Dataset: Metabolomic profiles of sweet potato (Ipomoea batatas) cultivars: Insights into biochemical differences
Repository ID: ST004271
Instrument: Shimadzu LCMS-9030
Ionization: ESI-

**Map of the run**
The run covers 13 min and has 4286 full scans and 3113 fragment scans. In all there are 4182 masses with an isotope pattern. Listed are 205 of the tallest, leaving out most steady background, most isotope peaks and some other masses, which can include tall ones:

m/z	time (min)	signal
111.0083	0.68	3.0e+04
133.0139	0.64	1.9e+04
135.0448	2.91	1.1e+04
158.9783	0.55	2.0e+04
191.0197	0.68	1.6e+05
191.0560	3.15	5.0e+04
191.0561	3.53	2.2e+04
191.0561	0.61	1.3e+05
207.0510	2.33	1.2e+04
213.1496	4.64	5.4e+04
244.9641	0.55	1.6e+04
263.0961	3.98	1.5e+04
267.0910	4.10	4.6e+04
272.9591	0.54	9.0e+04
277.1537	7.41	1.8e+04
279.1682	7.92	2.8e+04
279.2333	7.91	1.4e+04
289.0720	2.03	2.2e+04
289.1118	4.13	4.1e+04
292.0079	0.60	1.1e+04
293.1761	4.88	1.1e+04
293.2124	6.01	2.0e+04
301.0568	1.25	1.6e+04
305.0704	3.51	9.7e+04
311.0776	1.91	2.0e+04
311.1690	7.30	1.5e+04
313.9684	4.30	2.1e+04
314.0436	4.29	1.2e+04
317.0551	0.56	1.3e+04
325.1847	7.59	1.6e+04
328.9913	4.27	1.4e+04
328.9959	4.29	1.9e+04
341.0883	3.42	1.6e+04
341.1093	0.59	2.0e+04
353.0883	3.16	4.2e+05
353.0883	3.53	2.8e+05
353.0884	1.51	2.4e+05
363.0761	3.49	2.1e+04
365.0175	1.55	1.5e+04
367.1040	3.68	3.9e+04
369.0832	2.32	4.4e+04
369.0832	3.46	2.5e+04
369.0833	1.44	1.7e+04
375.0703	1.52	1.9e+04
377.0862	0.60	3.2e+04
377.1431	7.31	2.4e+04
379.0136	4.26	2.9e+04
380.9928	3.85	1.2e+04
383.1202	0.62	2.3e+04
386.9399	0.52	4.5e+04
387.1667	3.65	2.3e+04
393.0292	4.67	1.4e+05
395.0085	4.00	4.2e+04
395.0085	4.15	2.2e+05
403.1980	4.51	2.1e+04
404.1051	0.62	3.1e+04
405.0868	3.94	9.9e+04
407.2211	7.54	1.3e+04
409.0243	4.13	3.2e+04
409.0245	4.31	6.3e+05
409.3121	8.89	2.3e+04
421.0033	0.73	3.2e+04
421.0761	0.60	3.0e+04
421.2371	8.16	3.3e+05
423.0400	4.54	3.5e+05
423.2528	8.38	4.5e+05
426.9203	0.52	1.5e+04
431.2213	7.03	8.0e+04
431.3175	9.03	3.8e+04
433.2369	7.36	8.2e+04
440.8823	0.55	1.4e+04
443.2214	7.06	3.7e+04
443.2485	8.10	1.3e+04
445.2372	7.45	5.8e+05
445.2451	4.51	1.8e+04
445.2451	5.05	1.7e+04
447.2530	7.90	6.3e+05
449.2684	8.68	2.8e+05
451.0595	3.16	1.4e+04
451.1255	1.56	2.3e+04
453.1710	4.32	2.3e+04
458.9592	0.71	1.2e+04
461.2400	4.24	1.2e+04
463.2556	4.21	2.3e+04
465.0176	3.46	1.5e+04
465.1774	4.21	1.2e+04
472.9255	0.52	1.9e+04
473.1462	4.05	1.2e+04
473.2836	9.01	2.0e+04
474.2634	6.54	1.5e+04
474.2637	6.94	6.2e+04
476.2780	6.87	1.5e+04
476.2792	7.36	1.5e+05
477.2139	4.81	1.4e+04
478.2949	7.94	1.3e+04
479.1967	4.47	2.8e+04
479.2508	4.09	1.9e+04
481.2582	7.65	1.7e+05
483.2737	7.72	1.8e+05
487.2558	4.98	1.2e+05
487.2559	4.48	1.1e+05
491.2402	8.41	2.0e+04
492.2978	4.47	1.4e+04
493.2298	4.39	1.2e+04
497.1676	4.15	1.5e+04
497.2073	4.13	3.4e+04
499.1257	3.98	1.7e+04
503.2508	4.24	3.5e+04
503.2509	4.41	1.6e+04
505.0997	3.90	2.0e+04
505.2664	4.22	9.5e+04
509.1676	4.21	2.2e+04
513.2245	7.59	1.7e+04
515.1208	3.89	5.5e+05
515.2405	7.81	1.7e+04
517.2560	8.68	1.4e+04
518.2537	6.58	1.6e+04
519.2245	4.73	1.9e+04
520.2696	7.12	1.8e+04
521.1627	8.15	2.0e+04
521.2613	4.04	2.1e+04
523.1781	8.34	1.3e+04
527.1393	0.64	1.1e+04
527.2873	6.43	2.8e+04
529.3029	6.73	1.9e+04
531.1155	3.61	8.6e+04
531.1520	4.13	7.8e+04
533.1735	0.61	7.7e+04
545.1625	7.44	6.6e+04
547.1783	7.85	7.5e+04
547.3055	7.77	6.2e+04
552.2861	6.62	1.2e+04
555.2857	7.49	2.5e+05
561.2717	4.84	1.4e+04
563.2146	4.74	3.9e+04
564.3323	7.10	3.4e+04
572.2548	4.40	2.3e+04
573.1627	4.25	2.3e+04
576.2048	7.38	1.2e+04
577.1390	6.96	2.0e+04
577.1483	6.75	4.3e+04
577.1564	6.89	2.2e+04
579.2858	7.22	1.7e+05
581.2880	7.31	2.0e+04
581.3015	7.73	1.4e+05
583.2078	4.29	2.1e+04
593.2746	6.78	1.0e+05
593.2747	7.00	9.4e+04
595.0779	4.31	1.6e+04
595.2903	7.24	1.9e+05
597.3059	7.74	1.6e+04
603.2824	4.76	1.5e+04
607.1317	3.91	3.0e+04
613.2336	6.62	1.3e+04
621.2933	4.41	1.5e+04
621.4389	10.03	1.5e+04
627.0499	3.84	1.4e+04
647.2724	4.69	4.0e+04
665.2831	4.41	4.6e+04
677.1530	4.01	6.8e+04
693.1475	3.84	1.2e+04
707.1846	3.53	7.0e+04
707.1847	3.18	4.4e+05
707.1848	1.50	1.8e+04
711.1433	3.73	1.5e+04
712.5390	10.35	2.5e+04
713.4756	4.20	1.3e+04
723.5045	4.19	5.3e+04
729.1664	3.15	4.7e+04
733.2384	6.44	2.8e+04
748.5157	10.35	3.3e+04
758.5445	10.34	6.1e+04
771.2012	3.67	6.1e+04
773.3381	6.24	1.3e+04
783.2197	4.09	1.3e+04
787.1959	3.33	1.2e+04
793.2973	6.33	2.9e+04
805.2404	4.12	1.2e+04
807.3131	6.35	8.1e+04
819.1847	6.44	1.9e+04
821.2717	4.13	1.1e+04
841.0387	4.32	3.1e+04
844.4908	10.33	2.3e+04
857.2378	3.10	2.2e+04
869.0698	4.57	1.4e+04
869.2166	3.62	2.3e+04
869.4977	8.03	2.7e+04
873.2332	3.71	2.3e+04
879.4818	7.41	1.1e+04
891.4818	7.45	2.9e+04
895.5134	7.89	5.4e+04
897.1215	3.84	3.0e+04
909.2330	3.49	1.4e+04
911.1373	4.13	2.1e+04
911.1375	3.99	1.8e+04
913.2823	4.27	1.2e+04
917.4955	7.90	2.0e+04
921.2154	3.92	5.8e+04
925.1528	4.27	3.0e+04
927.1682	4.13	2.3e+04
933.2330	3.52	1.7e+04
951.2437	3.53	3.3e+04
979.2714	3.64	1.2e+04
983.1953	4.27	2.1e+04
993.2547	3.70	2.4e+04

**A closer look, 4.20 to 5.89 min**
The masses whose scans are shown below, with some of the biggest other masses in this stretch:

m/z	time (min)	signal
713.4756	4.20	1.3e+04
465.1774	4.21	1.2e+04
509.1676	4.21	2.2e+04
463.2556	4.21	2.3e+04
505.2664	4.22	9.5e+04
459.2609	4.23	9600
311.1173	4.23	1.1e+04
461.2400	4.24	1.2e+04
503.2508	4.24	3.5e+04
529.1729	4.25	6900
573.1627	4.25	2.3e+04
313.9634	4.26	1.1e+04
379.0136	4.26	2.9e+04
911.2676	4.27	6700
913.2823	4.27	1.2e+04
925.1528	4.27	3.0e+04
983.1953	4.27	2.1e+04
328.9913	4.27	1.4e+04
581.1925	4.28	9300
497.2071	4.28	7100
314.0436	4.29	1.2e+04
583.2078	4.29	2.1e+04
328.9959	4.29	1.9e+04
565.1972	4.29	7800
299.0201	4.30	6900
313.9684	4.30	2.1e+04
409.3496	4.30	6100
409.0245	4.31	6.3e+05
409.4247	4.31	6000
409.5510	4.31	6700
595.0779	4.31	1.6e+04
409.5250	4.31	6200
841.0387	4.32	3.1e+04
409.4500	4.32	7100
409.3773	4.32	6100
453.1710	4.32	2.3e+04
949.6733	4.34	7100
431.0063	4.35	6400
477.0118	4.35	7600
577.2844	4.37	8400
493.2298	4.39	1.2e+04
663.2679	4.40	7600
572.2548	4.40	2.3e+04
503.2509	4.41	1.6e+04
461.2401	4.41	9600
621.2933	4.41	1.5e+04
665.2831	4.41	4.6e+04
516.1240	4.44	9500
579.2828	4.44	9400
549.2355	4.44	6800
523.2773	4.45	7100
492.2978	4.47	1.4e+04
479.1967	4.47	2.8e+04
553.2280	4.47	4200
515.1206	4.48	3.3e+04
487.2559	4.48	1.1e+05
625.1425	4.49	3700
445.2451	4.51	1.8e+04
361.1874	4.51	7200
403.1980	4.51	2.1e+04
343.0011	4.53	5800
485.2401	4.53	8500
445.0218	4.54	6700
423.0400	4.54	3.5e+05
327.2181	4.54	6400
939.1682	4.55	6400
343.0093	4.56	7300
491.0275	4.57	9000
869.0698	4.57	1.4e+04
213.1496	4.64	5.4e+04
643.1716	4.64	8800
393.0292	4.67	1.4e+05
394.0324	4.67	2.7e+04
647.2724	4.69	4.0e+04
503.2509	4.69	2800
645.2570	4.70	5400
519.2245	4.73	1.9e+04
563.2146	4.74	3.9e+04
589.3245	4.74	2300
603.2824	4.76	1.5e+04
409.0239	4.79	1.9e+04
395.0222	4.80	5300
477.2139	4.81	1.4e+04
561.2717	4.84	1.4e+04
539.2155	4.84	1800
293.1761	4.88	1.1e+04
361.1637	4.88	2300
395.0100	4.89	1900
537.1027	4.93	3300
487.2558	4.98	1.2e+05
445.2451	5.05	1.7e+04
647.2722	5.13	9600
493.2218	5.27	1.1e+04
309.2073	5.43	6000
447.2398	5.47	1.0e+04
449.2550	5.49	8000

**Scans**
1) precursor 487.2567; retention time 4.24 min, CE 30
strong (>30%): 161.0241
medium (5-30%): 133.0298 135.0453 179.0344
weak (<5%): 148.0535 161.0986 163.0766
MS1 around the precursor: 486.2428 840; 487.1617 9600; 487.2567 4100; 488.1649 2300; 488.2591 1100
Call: Tentative composition C24H39O10-. The spectrum may be mixed.
Assigned peaks: 133.0298 C8H5O2-; 135.0453 C8H7O2-; 161.0241 C9H5O3-; 179.0344 C9H7O4-

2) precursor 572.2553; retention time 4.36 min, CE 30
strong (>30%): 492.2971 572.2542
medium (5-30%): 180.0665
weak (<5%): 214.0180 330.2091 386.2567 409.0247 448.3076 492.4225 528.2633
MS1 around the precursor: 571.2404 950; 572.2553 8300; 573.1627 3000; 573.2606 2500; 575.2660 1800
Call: Likely formula C27H43NO10S ([M-H]-, ion C27H42NO10S-).
Assigned peaks: 180.0665 C9H10NO3-; 214.0180 C8H8NO4S-; 492.2971 C27H42NO7-; 572.2542 precursor

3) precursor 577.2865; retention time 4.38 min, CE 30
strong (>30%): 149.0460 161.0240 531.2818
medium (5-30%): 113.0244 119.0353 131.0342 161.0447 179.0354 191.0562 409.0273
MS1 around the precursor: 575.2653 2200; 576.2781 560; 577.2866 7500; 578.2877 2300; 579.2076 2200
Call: By mass alone: 113.0244 C5H5O3-. Often a marker: 113.0244 (hexuronic acid or hexose fragment); isomers are possible. Tentative formulas, best first: C32H41N4O4S-, score 0.13.

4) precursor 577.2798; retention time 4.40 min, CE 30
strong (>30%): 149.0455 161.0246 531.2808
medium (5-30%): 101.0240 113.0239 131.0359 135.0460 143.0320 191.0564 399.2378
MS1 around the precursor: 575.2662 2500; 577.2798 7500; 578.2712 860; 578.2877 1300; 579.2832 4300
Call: By mass alone: 113.0239 C5H5O3-, 101.0240 C4H5O3-.

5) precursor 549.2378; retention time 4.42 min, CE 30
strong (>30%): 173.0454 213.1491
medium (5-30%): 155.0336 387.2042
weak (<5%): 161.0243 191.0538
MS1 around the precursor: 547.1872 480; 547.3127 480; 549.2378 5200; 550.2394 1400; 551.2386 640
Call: Likely formula C28H38O11 ([M-H]-, ion C28H37O11-).
Assigned peaks: 173.0454 C7H9O5-; 213.1491 C12H21O3-

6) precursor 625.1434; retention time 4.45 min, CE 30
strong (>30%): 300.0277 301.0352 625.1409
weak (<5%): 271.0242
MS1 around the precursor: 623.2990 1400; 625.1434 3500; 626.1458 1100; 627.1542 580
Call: Likely Quercetin 3-O-sophoroside, O=c1c(OC2OC(CO)C(O)C(O)C2OC2OC(CO)C(O)C(O)C2O)c(-c2ccc(O)c(O)c2)oc2cc(O)cc(O)c12 or a close isomer (C27H30O17, [M-H]-). Class: Flavonoids.
Assigned peaks: 300.0277 C15H8O7-•; 301.0352 C15H9O7-; 625.1409 precursor

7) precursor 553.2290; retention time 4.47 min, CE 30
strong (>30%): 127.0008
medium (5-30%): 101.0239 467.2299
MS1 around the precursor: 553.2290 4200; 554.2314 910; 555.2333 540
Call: Tentative composition C27H37O12-. This ion alone may not settle the call. Much of the strong signal is not assigned to this ion.

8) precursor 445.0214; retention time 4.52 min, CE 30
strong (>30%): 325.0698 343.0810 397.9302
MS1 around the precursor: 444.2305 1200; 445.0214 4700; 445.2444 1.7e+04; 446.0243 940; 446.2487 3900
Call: Composition C18H14NaO10S-; not identified further. This ion alone may not settle the call. Much of the strong signal is not assigned to this ion. The spectrum may be mixed.

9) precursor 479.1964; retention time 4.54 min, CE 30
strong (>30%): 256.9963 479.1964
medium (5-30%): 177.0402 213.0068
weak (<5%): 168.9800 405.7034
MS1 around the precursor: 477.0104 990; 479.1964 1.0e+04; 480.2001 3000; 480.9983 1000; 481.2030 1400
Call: Tentative formulas, best first: C21H35O10S-, score 0.71. The first would be C21H36O10S as [M-H]-. Assuming C21H35O10S-: fragment formulas: 256.9963 C6H9O9S-, 213.0068 C5H9O7S-, 177.0402 C6H9O6-, 168.9800 C3H5O6S-.

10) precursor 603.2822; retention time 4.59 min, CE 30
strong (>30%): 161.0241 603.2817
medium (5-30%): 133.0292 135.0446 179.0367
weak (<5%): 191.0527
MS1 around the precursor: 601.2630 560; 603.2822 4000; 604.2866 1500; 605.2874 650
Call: Tentative composition C32H43O11-.
Assigned peaks: 133.0292 C8H5O2-; 135.0446 C8H7O2-; 161.0241 C9H5O3-; 603.2817 precursor

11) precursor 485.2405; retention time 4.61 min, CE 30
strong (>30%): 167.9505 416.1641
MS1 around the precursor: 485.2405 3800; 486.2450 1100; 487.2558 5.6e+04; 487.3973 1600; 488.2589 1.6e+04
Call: Tentative composition C24H37O10-. This ion alone may not settle the call. Much of the strong signal is not assigned to this ion.

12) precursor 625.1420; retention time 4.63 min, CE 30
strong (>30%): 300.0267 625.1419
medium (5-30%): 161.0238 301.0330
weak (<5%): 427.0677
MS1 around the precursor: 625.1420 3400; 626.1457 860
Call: Likely Quercetin 3-O-sophoroside, O=c1c(OC2OC(CO)C(O)C(O)C2OC2OC(CO)C(O)C(O)C2O)c(-c2ccc(O)c(O)c2)oc2cc(O)cc(O)c12 or a close isomer (C27H30O17, [M-H]-). Class: Flavonoids.
Chance of each structure for C27H30O17 [M-H]-: Quercetin 3-O-sophoroside, O=c1c(OC2OC(CO)C(O)C(O)C2OC2OC(CO)C(O)C(O)C2O)c(-c2ccc(O)c(O)c2)oc2cc(O)cc(O)c12 (11%); Quercetin 3-gentiobioside, O=c1c(OC2OC(COC3OC(CO)C(O)C(O)C3O)C(O)C(O)C2O)c(-c2ccc(O)c(O)c2)oc2cc(O)cc(O)c12 (5%); not listed (84%)
Assigned peaks: 161.0238 C9H5O3-; 300.0267 C15H8O7-•; 427.0677 C21H15O10-; 625.1419 precursor

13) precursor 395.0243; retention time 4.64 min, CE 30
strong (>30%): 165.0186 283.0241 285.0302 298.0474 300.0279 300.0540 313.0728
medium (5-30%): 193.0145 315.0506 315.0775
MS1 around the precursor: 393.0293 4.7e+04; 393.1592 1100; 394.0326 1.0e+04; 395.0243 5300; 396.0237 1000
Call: Tentative formulas, best first: C14H17Cl2N2O5S-, score 0.09.

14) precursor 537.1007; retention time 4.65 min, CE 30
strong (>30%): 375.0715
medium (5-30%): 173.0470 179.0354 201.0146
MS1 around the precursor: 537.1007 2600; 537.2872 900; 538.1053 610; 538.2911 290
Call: Likely 3,4-di-O-caffeoylquinic acid, O=C(C=Cc1ccc(O)c(O)c1)OC1CC(O)(C(=O)O)CC(O)C1OC(=O)C=Cc1ccc(O)c(O)c1 (C25H24O12, [M+Na-2H]-). This ion alone may not settle the call.
Assigned peaks: 179.0354 C9H7O4- caffeate; 375.0715 C18H15O9-

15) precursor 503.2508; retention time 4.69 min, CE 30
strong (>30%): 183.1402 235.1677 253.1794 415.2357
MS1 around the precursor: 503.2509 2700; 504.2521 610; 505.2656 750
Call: Tentative composition C24H39O11-. This scan alone may not settle the call.

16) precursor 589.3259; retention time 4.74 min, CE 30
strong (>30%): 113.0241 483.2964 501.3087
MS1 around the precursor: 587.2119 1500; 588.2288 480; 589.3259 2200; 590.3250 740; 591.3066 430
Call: Tentative composition C30H45N4O8-.
Assigned peaks: 113.0241 C5H5O3-; 501.3087 C27H41N4O5-

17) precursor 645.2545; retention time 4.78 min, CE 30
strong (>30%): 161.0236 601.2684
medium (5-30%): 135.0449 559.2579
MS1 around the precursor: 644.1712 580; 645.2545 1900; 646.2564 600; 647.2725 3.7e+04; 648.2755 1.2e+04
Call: Tentative composition C33H41O13-. This scan alone may not settle the call.

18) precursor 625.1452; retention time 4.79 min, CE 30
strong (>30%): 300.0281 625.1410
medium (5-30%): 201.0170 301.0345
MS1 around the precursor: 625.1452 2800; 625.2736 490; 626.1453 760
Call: Likely Quercetin 3-O-sophoroside, O=c1c(OC2OC(CO)C(O)C(O)C2OC2OC(CO)C(O)C(O)C2O)c(-c2ccc(O)c(O)c2)oc2cc(O)cc(O)c12 or a close isomer (C27H30O17, [M-H]-). This scan alone may not settle the call.
Chance of each structure for C27H30O17 [M-H]-: Quercetin 3-O-sophoroside, O=c1c(OC2OC(CO)C(O)C(O)C2OC2OC(CO)C(O)C(O)C2O)c(-c2ccc(O)c(O)c2)oc2cc(O)cc(O)c12 (15%); not listed (85%)
Assigned peaks: 300.0281 C15H8O7-•; 301.0345 C15H9O7-; 625.1410 precursor

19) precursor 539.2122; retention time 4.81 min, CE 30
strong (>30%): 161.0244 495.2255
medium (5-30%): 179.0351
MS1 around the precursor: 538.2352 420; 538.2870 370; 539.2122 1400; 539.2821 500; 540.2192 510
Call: Likely formula C26H36O12 ([M-H]-, ion C26H35O12-).
Assigned peaks: 161.0244 C9H5O3-; 179.0351 C9H7O4-; 495.2255 C25H35O10-

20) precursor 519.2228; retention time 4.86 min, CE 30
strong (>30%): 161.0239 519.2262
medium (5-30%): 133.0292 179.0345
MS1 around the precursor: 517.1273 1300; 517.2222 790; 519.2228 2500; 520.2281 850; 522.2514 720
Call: Tentative composition C27H35O10-.
Assigned peaks: 133.0292 C8H5O2-; 161.0239 C9H5O3-; 179.0345 C9H7O4-; 519.2262 precursor

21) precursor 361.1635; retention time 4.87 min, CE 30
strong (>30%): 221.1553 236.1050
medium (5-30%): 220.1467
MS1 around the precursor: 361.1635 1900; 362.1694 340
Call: [M-H+HCOONa]- of C17H26O4; best candidate, uncertain: CC(C)(C)C1=CC(O)(CCC(=O)O)C=C(C(C)(C)C)C1=O. This ion alone may not settle the call.
Assigned peaks: 220.1467 C14H20O2-•; 221.1553 C14H21O2-; 236.1050 C13H16O4-•

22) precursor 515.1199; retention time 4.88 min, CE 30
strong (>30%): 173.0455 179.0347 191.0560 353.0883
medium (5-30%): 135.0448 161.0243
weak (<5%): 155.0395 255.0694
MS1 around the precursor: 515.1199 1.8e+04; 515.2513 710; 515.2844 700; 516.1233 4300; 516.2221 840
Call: Neutral formula C25H24O12 ([M-H]-); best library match 3,4-di-O-caffeoylquinic acid, SMILES O=C(C=Cc1ccc(O)c(O)c1)OC1CC(O)(C(=O)O)CC(O)C1OC(=O)C=Cc1ccc(O)c(O)c1. The isomer Isochlorogenic acid A (O=C(C=Cc1ccc(O)c(O)c1)OC1CC(O)(C(=O)O)CC(OC(=O)C=Cc2ccc(O)c(O)c2)C1O) fits about as well.
Assigned peaks: 135.0448 C8H7O2-; 161.0243 C9H5O3-; 173.0455 C7H9O5-; 179.0347 C9H7O4-; 191.0560 C7H11O6-; 353.0883 C16H17O9-

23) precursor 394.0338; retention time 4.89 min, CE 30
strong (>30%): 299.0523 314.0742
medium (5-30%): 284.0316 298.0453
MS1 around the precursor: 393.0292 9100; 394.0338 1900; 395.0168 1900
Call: Tentative composition C17H13O9S-. The selected precursor is its M+1 isotope peak.

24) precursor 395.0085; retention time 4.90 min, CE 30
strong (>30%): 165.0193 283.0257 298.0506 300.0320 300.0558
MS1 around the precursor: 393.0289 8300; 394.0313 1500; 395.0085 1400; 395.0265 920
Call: Tentative composition C16H11O10S-.
Chance of each structure for C16H12O10S [M-H]-: Rhamnetin 3-O-sulfate, COc1cc(O)c2c(=O)c(OS(=O)(=O)O)c(-c3ccc(O)c(O)c3)oc2c1 (35%); not listed (65%)
Assigned peaks: 165.0193 C8H5O4-

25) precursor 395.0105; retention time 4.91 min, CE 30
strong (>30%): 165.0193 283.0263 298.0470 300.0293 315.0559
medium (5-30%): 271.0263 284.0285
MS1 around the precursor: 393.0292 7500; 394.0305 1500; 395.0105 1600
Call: Tentative composition C16H11O10S-.

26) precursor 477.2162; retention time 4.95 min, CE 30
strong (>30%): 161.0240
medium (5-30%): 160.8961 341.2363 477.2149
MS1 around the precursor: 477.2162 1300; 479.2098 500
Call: Likely formula C25H34O9 ([M-H]-, ion C25H33O9-). This scan alone may not settle the call.
Assigned peaks: 161.0240 C9H5O3-; 477.2149 precursor

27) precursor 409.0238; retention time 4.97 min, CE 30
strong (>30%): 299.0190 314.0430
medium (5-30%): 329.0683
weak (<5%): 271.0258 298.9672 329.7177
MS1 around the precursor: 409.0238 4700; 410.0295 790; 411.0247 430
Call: Likely formula C17H14O10S ([M-H]-, ion C17H13O10S-).
Assigned peaks: 314.0430 C16H10O7-•

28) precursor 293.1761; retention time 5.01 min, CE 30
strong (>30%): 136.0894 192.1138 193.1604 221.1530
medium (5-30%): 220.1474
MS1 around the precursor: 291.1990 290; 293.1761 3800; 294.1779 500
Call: Elutes with scan 21, and the two masses fit one molecule, C17H26O4, as [M-H+HCOONa]- there and [M-H]- here. [M-H]- of C17H26O4; best candidate, uncertain: CC(C)(C)C1=CC(O)(CCC(=O)O)C=C(C(C)(C)C)C1=O.
Chance of each structure for C17H26O4 [M-H]-: CC(C)(C)C1=CC(O)(CCC(=O)O)C=C(C(C)(C)C)C1=O (62%); 2-(3,5-ditert-butyl-4-hydroxyphenoxy)propanoic acid, CC(Oc1cc(C(C)(C)C)c(O)c(C(C)(C)C)c1)C(=O)O (7%); not listed (31%)
Assigned peaks: 136.0894 C9H12O-•; 193.1604 C13H21O-; 220.1474 C14H20O2-•

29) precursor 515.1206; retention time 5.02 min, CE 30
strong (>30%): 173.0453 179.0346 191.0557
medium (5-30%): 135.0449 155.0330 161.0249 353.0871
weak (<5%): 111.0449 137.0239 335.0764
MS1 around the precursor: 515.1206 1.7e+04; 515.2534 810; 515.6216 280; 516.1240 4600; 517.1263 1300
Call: [M-H]-, C25H24O12, c1cc(O)c(O)cc1C=CC(=O)OC1CC(O)(C(=O)O)CC(O)C1OC(=O)C=Cc1ccc(O)c(O)c1, 3,4-di-O-caffeoylquinic acid [level 2] The isomer Isochlorogenic acid A (O=C(C=Cc1ccc(O)c(O)c1)OC1CC(O)(C(=O)O)CC(OC(=O)C=Cc2ccc(O)c(O)c2)C1O) fits about as well.
Assigned peaks: 135.0449 C8H7O2-; 137.0239 C7H5O3-; 161.0249 C9H5O3-; 173.0453 C7H9O5-; 179.0346 C9H7O4-; 191.0557 C7H11O6-; 335.0764 C16H15O8-; 353.0871 C16H17O9-

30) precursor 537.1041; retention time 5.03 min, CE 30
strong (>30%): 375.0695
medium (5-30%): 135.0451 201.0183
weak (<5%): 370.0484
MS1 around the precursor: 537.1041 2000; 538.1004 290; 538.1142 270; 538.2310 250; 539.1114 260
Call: Likely 3,4-di-O-caffeoylquinic acid, O=C(C=Cc1ccc(O)c(O)c1)OC1CC(O)(C(=O)O)CC(O)C1OC(=O)C=Cc1ccc(O)c(O)c1 (C25H24O12, [M+Na-2H]-). This ion alone may not settle the call.
Assigned peaks: 135.0451 C8H7O2- (*C=Cc1ccc(O)c(O)c1)

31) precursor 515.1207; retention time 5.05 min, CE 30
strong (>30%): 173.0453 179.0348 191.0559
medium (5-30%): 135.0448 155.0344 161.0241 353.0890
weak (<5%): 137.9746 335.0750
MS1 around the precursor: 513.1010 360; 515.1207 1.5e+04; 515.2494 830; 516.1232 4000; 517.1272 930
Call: [M-H]- of 3,4-di-O-caffeoylquinic acid (C25H24O12); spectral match. O=C(C=Cc1ccc(O)c(O)c1)OC1CC(O)(C(=O)O)CC(O)C1OC(=O)C=Cc1ccc(O)c(O)c1 Ambiguous: Isochlorogenic acid A (O=C(C=Cc1ccc(O)c(O)c1)OC1CC(O)(C(=O)O)CC(OC(=O)C=Cc2ccc(O)c(O)c2)C1O) fits too.
Assigned peaks: 135.0448 C8H7O2-; 155.0344 C7H7O4-; 161.0241 C9H5O3-; 173.0453 C7H9O5-; 179.0348 C9H7O4-; 191.0559 C7H11O6-; 335.0750 C16H15O8-; 353.0890 C16H17O9-

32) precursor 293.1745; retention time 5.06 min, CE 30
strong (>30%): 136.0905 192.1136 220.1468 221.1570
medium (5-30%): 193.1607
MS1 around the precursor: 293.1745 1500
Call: Appears at about the same time as scan 21, and the two masses fit one molecule, C17H26O4, as [M-H+HCOONa]- there and [M-H]- here. So this ion is probably C17H25O4-.

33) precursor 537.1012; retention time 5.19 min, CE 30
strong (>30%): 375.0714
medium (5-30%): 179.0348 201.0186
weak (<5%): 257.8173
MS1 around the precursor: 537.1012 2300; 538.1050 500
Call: Likely 3,4-di-O-caffeoylquinic acid, O=C(C=Cc1ccc(O)c(O)c1)OC1CC(O)(C(=O)O)CC(O)C1OC(=O)C=Cc1ccc(O)c(O)c1 (C25H24O12, [M+Na-2H]-). Class: Organooxygen compounds. This ion alone may not settle the call.
Assigned peaks: 179.0348 C9H7O4- caffeate; 375.0714 C18H15O9-

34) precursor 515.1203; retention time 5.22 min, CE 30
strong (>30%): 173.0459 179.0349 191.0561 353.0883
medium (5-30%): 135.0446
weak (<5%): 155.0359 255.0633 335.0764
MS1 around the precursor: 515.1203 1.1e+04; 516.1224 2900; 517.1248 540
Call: 3,4-di-O-caffeoylquinic acid, C25H24O12, [M-H]-, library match (level 2). SMILES O=C(C=Cc1ccc(O)c(O)c1)OC1CC(O)(C(=O)O)CC(O)C1OC(=O)C=Cc1ccc(O)c(O)c1 Alternative with the same formula: Isochlorogenic acid A (O=C(C=Cc1ccc(O)c(O)c1)OC1CC(O)(C(=O)O)CC(OC(=O)C=Cc2ccc(O)c(O)c2)C1O).
Assigned peaks: 135.0446 C8H7O2-; 173.0459 C7H9O5-; 179.0349 C9H7O4-; 191.0561 C7H11O6-; 335.0764 C16H15O8-; 353.0883 C16H17O9-

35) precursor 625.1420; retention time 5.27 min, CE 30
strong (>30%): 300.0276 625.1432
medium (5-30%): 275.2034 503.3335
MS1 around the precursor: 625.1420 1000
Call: Tentatively O=c1c(OC2OC(CO)C(OC3OC(CO)C(O)C(O)C3O)C(O)C2O)c(-c2ccc(O)c(O)c2)oc2cc(O)cc(O)c12 or a related isomer (C27H30O17, [M-H]-).
Chance of each structure for C27H30O17 [M-H]-: O=c1c(OC2OC(CO)C(OC3OC(CO)C(O)C(O)C3O)C(O)C2O)c(-c2ccc(O)c(O)c2)oc2cc(O)cc(O)c12 (8%); O=c1c(OCC2OC(OCC3OC(O)C(O)C(O)C3O)C(O)C(O)C2O)c(-c2ccc(O)c(O)c2)oc2cc(O)c(O)cc12 (6%); Quercetin 3-O-sophoroside, O=c1c(OC2OC(CO)C(O)C(O)C2OC2OC(CO)C(O)C(O)C2O)c(-c2ccc(O)c(O)c2)oc2cc(O)cc(O)c12 (6%); O=c1c(O)c(-c2ccc(OC3OC(CO)C(OC4OC(CO)C(O)C(O)C4O)C(O)C3O)c(O)c2)oc2cc(O)cc(O)c12 (4%); O=c1c(OC2OC(C(O)CO)C(O)C2OC2OC(CO)C(O)C(O)C2O)c(-c2ccc(O)c(O)c2)oc2cc(O)cc(O)c12 (4%); not listed (72%)
Assigned peaks: 300.0276 C15H8O7-•; 625.1432 precursor

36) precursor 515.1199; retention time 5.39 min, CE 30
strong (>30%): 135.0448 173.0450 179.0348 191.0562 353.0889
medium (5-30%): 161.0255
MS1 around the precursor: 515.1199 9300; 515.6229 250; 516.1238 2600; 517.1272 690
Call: Likely 3,4-di-O-caffeoylquinic acid, O=C(C=Cc1ccc(O)c(O)c1)OC1CC(O)(C(=O)O)CC(O)C1OC(=O)C=Cc1ccc(O)c(O)c1 (C25H24O12, [M-H]-).
Chance of each structure for C25H24O12 [M-H]-: 3,4-di-O-caffeoylquinic acid, O=C(C=Cc1ccc(O)c(O)c1)OC1CC(O)(C(=O)O)CC(O)C1OC(=O)C=Cc1ccc(O)c(O)c1 (70%); Isochlorogenic acid A, O=C(C=Cc1ccc(O)c(O)c1)OC1CC(O)(C(=O)O)CC(OC(=O)C=Cc2ccc(O)c(O)c2)C1O (5%); not listed (25%)
Assigned peaks: 135.0448 C8H7O2- (*C=Cc1ccc(O)c(O)c1); 173.0450 C7H9O5-; 179.0348 C9H7O4- caffeate; 191.0562 C7H11O6- quinate; 353.0889 C16H17O9-

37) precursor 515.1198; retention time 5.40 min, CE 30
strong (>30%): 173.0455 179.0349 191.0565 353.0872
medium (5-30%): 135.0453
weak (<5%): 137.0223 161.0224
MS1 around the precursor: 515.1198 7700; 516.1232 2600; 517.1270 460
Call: Likely 3,4-di-O-caffeoylquinic acid, O=C(C=Cc1ccc(O)c(O)c1)OC1CC(O)(C(=O)O)CC(O)C1OC(=O)C=Cc1ccc(O)c(O)c1 (C25H24O12, [M-H]-).
Chance of each structure for C25H24O12 [M-H]-: 3,4-di-O-caffeoylquinic acid, O=C(C=Cc1ccc(O)c(O)c1)OC1CC(O)(C(=O)O)CC(O)C1OC(=O)C=Cc1ccc(O)c(O)c1 (70%); Isochlorogenic acid A, O=C(C=Cc1ccc(O)c(O)c1)OC1CC(O)(C(=O)O)CC(OC(=O)C=Cc2ccc(O)c(O)c2)C1O (5%); not listed (25%)
Assigned peaks: 135.0453 C8H7O2- (*C=Cc1ccc(O)c(O)c1); 173.0455 C7H9O5-; 179.0349 C9H7O4- caffeate; 191.0565 C7H11O6- quinate; 353.0872 C16H17O9-

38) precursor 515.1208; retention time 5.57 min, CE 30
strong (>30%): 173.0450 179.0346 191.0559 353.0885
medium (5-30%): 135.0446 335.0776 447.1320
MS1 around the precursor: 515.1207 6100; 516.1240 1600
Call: Putatively 3,4-di-O-caffeoylquinic acid (C25H24O12, [M-H]-): O=C(C=Cc1ccc(O)c(O)c1)OC1CC(O)(C(=O)O)CC(O)C1OC(=O)C=Cc1ccc(O)c(O)c1.
Assigned peaks: 135.0446 C8H7O2- (*C=Cc1ccc(O)c(O)c1); 173.0450 C7H9O5-; 179.0346 C9H7O4- caffeate; 191.0559 C7H11O6- quinate; 335.0776 C16H15O8-; 353.0885 C16H17O9-

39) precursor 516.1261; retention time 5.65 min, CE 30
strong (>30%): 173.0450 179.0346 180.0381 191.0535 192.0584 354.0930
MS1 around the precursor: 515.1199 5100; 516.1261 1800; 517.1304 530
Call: Likely 3,4-di-O-caffeoylquinic acid, O=C(C=Cc1ccc(O)c(O)c1)OC1CC(O)(C(=O)O)CC(O)C1OC(=O)C=Cc1ccc(O)c(O)c1 (C25H24O12, [M-H]-). The selected precursor is its M+1 isotope peak.

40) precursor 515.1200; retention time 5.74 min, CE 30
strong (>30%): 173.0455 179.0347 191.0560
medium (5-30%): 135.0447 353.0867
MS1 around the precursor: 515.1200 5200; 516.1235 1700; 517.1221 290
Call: Likely 3,4-di-O-caffeoylquinic acid, O=C(C=Cc1ccc(O)c(O)c1)OC1CC(O)(C(=O)O)CC(O)C1OC(=O)C=Cc1ccc(O)c(O)c1 (C25H24O12, [M-H]-).
Chance of each structure for C25H24O12 [M-H]-: 3,4-di-O-caffeoylquinic acid, O=C(C=Cc1ccc(O)c(O)c1)OC1CC(O)(C(=O)O)CC(O)C1OC(=O)C=Cc1ccc(O)c(O)c1 (70%); Isochlorogenic acid A, O=C(C=Cc1ccc(O)c(O)c1)OC1CC(O)(C(=O)O)CC(OC(=O)C=Cc2ccc(O)c(O)c2)C1O (5%); not listed (25%)
Assigned peaks: 135.0447 C8H7O2- (*C=Cc1ccc(O)c(O)c1); 173.0455 C7H9O5-; 179.0347 C9H7O4- caffeate; 191.0560 C7H11O6- quinate; 353.0867 C16H17O9-

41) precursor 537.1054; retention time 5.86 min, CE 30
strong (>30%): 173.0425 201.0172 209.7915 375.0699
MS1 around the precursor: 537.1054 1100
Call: [M+Na-2H]- of C25H24O12; best candidate, uncertain: 3,4-di-O-caffeoylquinic acid, O=C(C=Cc1ccc(O)c(O)c1)OC1CC(O)(C(=O)O)CC(O)C1OC(=O)C=Cc1ccc(O)c(O)c1. This ion alone may not settle the call.
Assigned peaks: 173.0425 C5H10NaO5-; 201.0172 C9H6NaO4-

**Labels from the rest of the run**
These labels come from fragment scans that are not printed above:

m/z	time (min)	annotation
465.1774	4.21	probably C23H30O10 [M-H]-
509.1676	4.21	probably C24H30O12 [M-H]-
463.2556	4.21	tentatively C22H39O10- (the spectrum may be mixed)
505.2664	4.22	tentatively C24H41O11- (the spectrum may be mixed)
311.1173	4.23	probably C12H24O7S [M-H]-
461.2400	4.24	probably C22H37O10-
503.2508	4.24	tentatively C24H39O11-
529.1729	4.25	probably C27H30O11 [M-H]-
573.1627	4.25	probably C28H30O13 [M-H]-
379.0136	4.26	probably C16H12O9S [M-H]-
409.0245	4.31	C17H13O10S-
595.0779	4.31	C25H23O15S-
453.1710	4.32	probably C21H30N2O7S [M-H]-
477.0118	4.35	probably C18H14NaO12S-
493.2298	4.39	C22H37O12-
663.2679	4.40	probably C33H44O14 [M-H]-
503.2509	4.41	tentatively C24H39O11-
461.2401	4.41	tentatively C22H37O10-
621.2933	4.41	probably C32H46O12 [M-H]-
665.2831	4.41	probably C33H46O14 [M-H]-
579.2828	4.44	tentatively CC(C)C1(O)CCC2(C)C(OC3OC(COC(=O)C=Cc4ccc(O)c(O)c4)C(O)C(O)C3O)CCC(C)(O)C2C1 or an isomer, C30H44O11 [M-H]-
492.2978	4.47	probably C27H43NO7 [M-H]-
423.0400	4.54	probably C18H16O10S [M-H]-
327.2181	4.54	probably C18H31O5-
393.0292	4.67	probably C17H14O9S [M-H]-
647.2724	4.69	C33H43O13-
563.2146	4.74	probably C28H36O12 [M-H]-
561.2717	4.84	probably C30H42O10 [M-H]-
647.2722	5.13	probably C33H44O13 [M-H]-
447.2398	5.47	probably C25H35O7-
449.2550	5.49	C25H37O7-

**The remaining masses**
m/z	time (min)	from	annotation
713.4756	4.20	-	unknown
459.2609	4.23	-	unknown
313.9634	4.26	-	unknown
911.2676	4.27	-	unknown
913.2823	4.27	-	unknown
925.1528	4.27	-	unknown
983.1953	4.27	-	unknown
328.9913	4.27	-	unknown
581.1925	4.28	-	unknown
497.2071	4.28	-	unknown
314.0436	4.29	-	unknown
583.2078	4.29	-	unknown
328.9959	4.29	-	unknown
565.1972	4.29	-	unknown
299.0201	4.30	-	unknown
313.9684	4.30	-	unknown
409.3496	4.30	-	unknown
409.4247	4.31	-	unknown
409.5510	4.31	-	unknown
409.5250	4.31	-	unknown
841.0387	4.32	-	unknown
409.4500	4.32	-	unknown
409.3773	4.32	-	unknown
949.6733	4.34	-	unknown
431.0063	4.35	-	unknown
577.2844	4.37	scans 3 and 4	unknown
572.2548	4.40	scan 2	probably C27H43NO10S [M-H]-
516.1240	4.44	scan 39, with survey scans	probably an isotope peak of 515.1206
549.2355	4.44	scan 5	probably C28H38O11 [M-H]-
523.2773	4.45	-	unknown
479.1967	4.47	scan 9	unknown
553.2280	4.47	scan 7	tentatively C27H37O12- (the spectrum may be mixed)
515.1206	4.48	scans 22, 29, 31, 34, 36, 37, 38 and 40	putatively 3,4-di-O-caffeoylquinic acid or an isomer, C25H24O12 [M-H]-
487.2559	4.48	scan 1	tentatively C24H39O10- (the spectrum may be mixed)
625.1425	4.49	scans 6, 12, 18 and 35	likely Quercetin 3-O-sophoroside or an isomer, C27H30O17 [M-H]-
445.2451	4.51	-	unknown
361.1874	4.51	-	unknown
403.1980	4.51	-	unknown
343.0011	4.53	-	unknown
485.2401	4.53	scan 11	tentatively C24H37O10- (the spectrum may be mixed)
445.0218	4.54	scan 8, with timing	probably [M+Na-2H]- of the molecule that gives 423.0400 (C18H16O10S)
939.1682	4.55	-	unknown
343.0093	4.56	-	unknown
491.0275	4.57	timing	probably [M-H+HCOONa]- of the molecule that gives 423.0400 (C18H16O10S)
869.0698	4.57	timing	probably [2M+Na-2H]- of the molecule that gives 423.0400 (C18H16O10S)
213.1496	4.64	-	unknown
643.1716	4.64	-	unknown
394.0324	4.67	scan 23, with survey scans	probably an isotope peak of 393.0292
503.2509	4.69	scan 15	tentatively C24H39O11-
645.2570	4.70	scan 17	tentatively C33H41O13-
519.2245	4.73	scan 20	tentatively C27H35O10-
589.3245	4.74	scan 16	tentatively C30H45N4O8-
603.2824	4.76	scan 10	tentatively C32H43O11-
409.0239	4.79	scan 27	probably C17H14O10S [M-H]-
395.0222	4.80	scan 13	unknown
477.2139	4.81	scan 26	probably C25H34O9 [M-H]-
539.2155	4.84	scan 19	probably C26H36O12 [M-H]-
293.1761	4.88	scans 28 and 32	tentatively CC(C)(C)C1=CC(O)(CCC(=O)O)C=C(C(C)(C)C)C1=O, C17H26O4 [M-H]-, usually a lab contaminant
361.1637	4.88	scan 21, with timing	probably [M-H+HCOONa]- of the molecule that gives 293.1761 (tentatively CC(C)(C)C1=CC(O)(CCC(=O)O)C=C(C(C)(C)C)C1=O), usually a lab contaminant
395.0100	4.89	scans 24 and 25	tentatively C16H11O10S-
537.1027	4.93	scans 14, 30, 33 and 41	likely 3,4-di-O-caffeoylquinic acid, C25H24O12 [M+Na-2H]-
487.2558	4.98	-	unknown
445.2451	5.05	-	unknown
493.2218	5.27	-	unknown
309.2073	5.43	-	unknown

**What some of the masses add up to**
- At 4.54 min, 4 masses probably come from one molecule, C18H16O10S: 423.0400 [M-H]-, 445.0218 [M+Na-2H]-, 491.0275 [M-H+HCOONa]- and 869.0698 [2M+Na-2H]-.
- At 4.88 min, 2 masses probably come from one molecule, tentatively CC(C)(C)C1=CC(O)(CCC(=O)O)C=C(C(C)(C)C)C1=O (C17H26O4), usually a lab contaminant: 293.1761 [M-H]- and 361.1637 [M-H+HCOONa]-.